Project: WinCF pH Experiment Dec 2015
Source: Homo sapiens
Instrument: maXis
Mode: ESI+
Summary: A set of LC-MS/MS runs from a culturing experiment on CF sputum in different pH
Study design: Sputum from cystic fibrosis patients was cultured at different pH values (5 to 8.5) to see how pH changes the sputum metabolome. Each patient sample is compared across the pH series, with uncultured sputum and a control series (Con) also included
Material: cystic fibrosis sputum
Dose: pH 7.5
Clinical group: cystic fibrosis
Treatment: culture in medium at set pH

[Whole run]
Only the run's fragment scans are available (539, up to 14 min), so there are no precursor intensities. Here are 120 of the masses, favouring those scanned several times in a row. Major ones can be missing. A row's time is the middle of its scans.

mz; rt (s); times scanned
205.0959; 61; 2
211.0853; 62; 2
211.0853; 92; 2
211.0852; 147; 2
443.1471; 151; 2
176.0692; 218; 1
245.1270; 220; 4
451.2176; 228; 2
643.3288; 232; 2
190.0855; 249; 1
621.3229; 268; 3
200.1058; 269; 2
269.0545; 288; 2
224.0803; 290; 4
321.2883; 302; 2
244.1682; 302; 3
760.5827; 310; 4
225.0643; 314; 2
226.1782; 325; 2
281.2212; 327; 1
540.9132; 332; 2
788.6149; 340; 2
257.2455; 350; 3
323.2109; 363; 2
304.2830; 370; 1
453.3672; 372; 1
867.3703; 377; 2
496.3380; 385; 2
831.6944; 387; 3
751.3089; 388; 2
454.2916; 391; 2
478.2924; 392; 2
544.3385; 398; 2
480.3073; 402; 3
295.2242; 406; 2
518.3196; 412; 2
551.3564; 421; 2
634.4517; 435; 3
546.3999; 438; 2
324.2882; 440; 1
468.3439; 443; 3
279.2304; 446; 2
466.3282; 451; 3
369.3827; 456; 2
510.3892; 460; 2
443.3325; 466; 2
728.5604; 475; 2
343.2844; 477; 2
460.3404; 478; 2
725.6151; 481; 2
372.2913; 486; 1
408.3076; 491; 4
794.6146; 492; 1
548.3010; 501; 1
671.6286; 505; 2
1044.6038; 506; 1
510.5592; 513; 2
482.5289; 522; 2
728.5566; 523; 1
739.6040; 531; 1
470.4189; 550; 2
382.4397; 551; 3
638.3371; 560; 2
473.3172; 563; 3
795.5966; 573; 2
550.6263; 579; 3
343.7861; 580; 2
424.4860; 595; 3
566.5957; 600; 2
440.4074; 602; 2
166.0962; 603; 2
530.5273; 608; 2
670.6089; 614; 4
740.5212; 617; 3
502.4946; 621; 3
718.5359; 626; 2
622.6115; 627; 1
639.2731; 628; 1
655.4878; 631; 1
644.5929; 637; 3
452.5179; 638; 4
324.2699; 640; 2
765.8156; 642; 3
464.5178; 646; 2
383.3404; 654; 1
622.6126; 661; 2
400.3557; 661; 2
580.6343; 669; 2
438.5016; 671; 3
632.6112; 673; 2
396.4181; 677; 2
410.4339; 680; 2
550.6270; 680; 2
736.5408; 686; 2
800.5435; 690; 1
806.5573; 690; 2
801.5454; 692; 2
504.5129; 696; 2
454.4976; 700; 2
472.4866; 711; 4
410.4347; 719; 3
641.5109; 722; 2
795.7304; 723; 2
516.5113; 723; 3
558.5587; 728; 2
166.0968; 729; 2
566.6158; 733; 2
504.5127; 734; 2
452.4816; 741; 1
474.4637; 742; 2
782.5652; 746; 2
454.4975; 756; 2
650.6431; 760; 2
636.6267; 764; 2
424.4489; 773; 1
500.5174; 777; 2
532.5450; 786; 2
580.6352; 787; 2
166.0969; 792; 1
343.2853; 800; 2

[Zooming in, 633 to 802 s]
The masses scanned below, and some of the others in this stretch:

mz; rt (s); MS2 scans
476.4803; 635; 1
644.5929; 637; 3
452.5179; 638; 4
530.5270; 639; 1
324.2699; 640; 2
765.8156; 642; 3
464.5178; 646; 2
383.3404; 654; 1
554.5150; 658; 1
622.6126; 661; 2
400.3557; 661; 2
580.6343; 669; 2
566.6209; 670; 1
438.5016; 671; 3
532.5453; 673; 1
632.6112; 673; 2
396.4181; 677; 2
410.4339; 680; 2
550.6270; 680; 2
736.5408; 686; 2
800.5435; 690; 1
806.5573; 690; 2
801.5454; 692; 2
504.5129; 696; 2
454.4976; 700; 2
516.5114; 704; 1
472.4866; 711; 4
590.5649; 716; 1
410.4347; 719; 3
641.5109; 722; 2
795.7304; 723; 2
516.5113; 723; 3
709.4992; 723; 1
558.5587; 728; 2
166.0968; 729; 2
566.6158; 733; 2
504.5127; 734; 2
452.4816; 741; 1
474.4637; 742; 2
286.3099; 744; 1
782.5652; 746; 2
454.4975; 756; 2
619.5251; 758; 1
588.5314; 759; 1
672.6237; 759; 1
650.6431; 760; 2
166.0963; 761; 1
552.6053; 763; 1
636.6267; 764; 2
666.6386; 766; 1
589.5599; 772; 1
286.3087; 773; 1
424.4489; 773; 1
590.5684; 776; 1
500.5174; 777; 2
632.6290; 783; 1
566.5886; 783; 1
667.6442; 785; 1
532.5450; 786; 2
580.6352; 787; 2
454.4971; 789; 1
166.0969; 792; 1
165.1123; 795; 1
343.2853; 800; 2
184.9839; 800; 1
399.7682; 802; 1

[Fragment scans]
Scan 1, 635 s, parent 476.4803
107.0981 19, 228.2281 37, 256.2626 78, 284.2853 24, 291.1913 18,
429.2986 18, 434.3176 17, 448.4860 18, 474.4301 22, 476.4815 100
Ion formula probably C32H62NO+. Much of the strong signal is not assigned to this ion.

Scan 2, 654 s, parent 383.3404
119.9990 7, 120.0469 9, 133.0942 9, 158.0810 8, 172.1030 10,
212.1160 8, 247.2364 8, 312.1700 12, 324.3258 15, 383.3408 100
By mass alone: 158.0810 C7H12NO3+. Formula: undetermined. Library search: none.

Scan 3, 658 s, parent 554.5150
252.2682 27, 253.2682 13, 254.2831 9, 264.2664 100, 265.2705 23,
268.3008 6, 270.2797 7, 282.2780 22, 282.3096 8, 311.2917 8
C34H68NO4+; most likely C34H67NO4 as [M+H]+. No structure assigned. Confidence 0.94.
Peak assignments:
- m/z 311.2917 C20H39O2+
- m/z 282.2780 C18H36NO+
- m/z 270.2797 C17H36NO+
- m/z 268.3008 C18H38N+
- m/z 264.2664 C18H34N+
- m/z 254.2831 C17H36N+
- m/z 252.2682 C17H34N+

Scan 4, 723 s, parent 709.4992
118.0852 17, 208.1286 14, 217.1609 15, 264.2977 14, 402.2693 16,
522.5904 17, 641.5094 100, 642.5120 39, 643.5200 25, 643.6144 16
By mass alone: 118.0852 C5H12NO2+. Formula: undetermined. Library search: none.

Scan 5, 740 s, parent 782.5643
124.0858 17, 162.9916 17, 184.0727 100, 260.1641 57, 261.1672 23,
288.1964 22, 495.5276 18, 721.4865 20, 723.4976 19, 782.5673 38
Probably PC 36:4, C44H80NO8P, as [M+H]+.

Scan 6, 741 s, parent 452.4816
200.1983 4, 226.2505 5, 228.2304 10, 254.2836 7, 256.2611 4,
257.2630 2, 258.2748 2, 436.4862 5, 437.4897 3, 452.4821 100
Ion formula probably C30H62NO+. A better scan would help confirm this. Confidence 0.72.
Peak assignments:
- m/z 452.4821 C30H62NO+ (precursor)
- m/z 256.2611 C16H34NO+
- m/z 254.2836 C17H36N+
- m/z 228.2304 C14H30NO+
- m/z 226.2505 C15H32N+
Structure candidates for C30H61NO [M+H]+, most likely first:
- N-tetradecylhexadecanamide, CCCCCCCCCCCCCCCC(=O)NCCCCCCCCCCCCCC 0.13
- N-octadecyldodecanamide, CCCCCCCCCCCCCCCCCCNC(=O)CCCCCCCCCCC 0.05
- N-dodecyloctadecanamide, CCCCCCCCCCCCCCCCCC(=O)NCCCCCCCCCCCC 0.03
- not listed 0.79

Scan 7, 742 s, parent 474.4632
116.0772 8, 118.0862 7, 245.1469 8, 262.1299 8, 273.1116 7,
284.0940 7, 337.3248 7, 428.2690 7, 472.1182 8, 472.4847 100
By mass alone: 118.0862 C5H12NO2+. Formula: undetermined. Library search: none.

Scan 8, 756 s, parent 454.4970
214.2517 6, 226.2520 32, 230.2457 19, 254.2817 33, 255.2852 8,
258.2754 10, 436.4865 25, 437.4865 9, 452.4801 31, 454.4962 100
Ion formula probably C30H64NO+. Confidence 0.81.
Peak assignments:
- m/z 454.4962 C30H64NO+ (precursor)
- m/z 436.4865 C30H62N+
- m/z 254.2817 C17H36N+
- m/z 230.2457 C14H32NO+
- m/z 226.2520 C15H32N+
- m/z 214.2517 C14H32N+
Structure candidates for C30H63NO [M+H]+, most likely first:
- N-hexadecyl-N-tetradecylhydroxylamine, CCCCCCCCCCCCCCCCN(O)CCCCCCCCCCCCCC 0.04
- 1-(tetradecylamino)hexadecan-2-ol, CCCCCCCCCCCCCCNCC(O)CCCCCCCCCCCCCC 0.03
- N,N-di(pentadecyl)hydroxylamine, CCCCCCCCCCCCCCCN(O)CCCCCCCCCCCCCCC 0.03
- not listed 0.90

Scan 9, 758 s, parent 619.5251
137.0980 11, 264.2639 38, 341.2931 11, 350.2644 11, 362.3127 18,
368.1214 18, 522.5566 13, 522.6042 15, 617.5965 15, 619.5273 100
Ion formula probably C39H71O5+. A better scan would help confirm this.

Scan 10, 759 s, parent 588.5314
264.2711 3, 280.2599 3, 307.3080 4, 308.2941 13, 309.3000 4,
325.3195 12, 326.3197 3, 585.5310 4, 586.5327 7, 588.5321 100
Ion formula probably C38H70NO3+.

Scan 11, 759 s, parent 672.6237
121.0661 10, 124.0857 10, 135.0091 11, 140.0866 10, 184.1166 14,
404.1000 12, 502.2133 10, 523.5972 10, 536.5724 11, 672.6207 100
Composition C42H83NNaO3+; not identified further. Another ion of the same compound would help confirm this.

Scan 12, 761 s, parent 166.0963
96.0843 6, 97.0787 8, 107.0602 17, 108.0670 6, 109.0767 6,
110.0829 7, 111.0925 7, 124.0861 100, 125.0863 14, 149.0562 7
C8H12N3O+; most likely C8H11N3O as [M+H]+. No structure assigned. A better scan would help confirm this. Confidence 0.91.
Peak assignments:
- m/z 124.0861 C6H10N3+
- m/z 109.0767 C6H9N2+
- m/z 107.0602 C6H7N2+

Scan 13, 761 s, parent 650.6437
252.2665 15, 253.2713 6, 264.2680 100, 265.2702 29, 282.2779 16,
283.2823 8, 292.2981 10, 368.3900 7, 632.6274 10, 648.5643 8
ceramide; Cer 18:1;O2/24:0; C42H83NO3; [M+H]+.
Peak assignments:
- m/z 632.6274 C42H82NO2+
- m/z 292.2981 C20H38N+
- m/z 282.2779 C18H36NO+
- m/z 264.2680 C18H34N+
- m/z 252.2665 C17H34N+

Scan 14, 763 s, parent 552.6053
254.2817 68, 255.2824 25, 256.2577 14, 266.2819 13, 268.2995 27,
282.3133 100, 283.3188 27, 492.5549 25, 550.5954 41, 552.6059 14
Ion formula probably C37H78NO+. Confidence 0.58.
Peak assignments:
- m/z 552.6059 C37H78NO+ (precursor)
- m/z 282.3133 C19H40N+
- m/z 268.2995 C18H38N+
- m/z 266.2819 C18H36N+
- m/z 254.2817 C17H36N+

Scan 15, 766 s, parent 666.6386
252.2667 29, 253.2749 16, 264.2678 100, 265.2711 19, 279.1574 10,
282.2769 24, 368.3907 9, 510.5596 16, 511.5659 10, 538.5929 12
Probably Cer 42:1;O3, C42H83NO4, as [M+H]+. Confidence 0.75.
Peak assignments:
- m/z 538.5929 C36H76NO+
- m/z 510.5596 C34H72NO+
- m/z 282.2769 C18H36NO+
- m/z 264.2678 C18H34N+
- m/z 252.2667 C17H34N+

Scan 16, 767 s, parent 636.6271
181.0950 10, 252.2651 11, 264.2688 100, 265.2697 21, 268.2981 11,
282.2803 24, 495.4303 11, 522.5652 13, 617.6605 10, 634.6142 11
[M+H]+ of Cer 18:1;O2/23:0, C41H81NO3 (rule-based lipid annotation).
Peak assignments:
- m/z 268.2981 C18H38N+
- m/z 264.2688 C18H34N+

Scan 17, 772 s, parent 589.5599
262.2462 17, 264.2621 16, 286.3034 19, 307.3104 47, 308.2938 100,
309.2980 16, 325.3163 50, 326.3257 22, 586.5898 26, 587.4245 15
[M+H]+ of C38H72N2O2; probably Ethylene dioleamide, CCCCCCCCC=CCCCCCCCC(=O)NCCNC(=O)CCCCCCCC=CCCCCCCCC or a near isomer.

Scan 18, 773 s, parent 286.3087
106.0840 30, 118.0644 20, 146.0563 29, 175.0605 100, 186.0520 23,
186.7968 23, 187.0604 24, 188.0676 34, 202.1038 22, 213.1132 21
Ion formula probably C18H40NO+. Much of the strong signal is not assigned to this ion.

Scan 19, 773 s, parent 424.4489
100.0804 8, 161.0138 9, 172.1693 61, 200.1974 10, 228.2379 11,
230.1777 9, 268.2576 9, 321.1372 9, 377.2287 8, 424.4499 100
Ion formula probably C28H58NO+. A better scan would help confirm this.

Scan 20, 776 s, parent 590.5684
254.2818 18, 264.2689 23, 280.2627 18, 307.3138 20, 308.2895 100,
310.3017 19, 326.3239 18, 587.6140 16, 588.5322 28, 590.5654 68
Formula: undetermined. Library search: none.

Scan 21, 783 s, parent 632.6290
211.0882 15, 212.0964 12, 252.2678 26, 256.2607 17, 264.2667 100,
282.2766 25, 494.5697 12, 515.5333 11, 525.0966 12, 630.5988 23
The fragments point to ceramide: Cer 18:1;O2/24:0, C42H83NO3, [M+H-H2O]+.
Peak assignments:
- m/z 282.2766 C18H36NO+
- m/z 264.2667 C18H34N+
- m/z 256.2607 C16H34NO+
- m/z 252.2678 C17H34N+

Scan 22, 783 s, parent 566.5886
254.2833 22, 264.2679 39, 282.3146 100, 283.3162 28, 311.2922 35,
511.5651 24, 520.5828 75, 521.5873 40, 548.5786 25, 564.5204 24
Losses from the precursor: H2O to 548.5786, CH2O2 to 520.5828. Formula: undetermined. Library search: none.

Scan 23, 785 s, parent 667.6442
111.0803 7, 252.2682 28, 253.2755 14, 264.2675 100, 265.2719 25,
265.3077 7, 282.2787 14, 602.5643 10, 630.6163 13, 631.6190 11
Ranked ion formulas (unconfirmed): C45H83N2O+, score 0.12. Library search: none.

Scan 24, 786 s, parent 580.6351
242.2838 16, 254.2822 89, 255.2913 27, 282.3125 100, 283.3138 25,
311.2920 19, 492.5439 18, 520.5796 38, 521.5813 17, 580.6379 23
Ion formula probably C39H82NO+. Confidence 0.59.
Peak assignments:
- m/z 580.6379 C39H82NO+ (precursor)
- m/z 520.5796 C36H74N+
- m/z 282.3125 C19H40N+
- m/z 254.2822 C17H36N+
- m/z 242.2838 C16H36N+

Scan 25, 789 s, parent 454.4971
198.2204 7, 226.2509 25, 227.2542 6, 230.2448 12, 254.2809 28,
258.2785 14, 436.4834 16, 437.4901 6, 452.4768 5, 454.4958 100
Formula: undetermined. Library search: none.

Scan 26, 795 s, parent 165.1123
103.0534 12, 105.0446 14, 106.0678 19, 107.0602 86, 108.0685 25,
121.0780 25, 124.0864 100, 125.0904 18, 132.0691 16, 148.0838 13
Composition C8H13N4+; not identified further. Confidence 0.99.
Peak assignments:
- m/z 124.0864 C6H10N3+
- m/z 108.0685 C6H8N2+•
- m/z 107.0602 C6H7N2+
- m/z 105.0446 C6H5N2+

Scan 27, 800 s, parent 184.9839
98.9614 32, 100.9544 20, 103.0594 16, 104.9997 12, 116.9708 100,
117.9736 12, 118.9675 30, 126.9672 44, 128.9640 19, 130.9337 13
Reads as inorganic or metal-containing ion. Confidence 0.80.

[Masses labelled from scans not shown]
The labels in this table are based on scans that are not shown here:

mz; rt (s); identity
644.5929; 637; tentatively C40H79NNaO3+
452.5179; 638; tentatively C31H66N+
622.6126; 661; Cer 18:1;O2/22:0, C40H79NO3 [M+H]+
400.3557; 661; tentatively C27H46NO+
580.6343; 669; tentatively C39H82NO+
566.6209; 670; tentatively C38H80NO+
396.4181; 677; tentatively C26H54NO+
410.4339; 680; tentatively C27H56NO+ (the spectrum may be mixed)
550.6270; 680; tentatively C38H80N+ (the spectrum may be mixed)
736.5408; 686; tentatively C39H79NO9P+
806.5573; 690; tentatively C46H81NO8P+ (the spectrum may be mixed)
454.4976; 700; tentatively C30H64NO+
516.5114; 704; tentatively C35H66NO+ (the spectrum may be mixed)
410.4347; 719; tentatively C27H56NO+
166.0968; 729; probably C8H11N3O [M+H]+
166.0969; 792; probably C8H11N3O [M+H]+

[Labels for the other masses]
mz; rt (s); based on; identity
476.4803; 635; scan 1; tentatively C32H62NO+ (the spectrum may be mixed)
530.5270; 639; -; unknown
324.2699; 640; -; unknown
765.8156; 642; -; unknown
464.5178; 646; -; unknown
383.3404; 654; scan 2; unknown
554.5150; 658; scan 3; probably C34H67NO4 [M+H]+
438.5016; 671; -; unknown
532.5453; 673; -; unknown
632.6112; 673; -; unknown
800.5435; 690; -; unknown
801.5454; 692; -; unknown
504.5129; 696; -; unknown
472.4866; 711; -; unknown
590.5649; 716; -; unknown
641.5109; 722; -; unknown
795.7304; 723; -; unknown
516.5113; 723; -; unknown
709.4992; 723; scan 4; unknown
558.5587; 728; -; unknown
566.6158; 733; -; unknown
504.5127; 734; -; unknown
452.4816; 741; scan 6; tentatively C30H62NO+
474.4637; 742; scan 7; unknown
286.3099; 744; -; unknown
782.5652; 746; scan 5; likely PC 36:4, C44H80NO8P [M+H]+
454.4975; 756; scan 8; tentatively C30H64NO+
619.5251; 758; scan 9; tentatively C39H71O5+
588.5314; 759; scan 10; tentatively C38H70NO3+
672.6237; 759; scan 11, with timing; probably [M+Na]+ of the molecule that gives 650.6431 (Cer 18:1;O2/24:0)
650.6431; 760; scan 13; Cer 18:1;O2/24:0, C42H83NO3 [M+H]+
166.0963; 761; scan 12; probably C8H11N3O [M+H]+
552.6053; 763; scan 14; tentatively C37H78NO+
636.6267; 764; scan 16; Cer 18:1;O2/23:0, C41H81NO3 [M+H]+
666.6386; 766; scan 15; likely Cer 42:1;O3, C42H83NO4 [M+H]+
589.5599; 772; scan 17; likely Ethylene dioleamide or an isomer, C38H72N2O2 [M+H]+, usually a lab contaminant
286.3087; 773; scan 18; tentatively C18H40NO+ (the spectrum may be mixed)
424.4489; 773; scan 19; tentatively C28H58NO+
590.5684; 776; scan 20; unknown
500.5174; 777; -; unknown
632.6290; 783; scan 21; Cer 18:1;O2/24:0, C42H83NO3 [M+H-H2O]+
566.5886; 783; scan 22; unknown
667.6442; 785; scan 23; unknown
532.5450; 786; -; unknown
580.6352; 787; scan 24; tentatively C39H82NO+
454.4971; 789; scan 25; unknown
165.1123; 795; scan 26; C8H13N4+
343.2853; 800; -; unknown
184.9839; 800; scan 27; probably an inorganic or metal-containing ion
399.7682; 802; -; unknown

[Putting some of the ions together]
- At 760 s, 2 masses probably come from one molecule, Cer 18:1;O2/24:0 (C42H83NO3): 650.6431 [M+H]+ and 672.6237 [M+Na]+.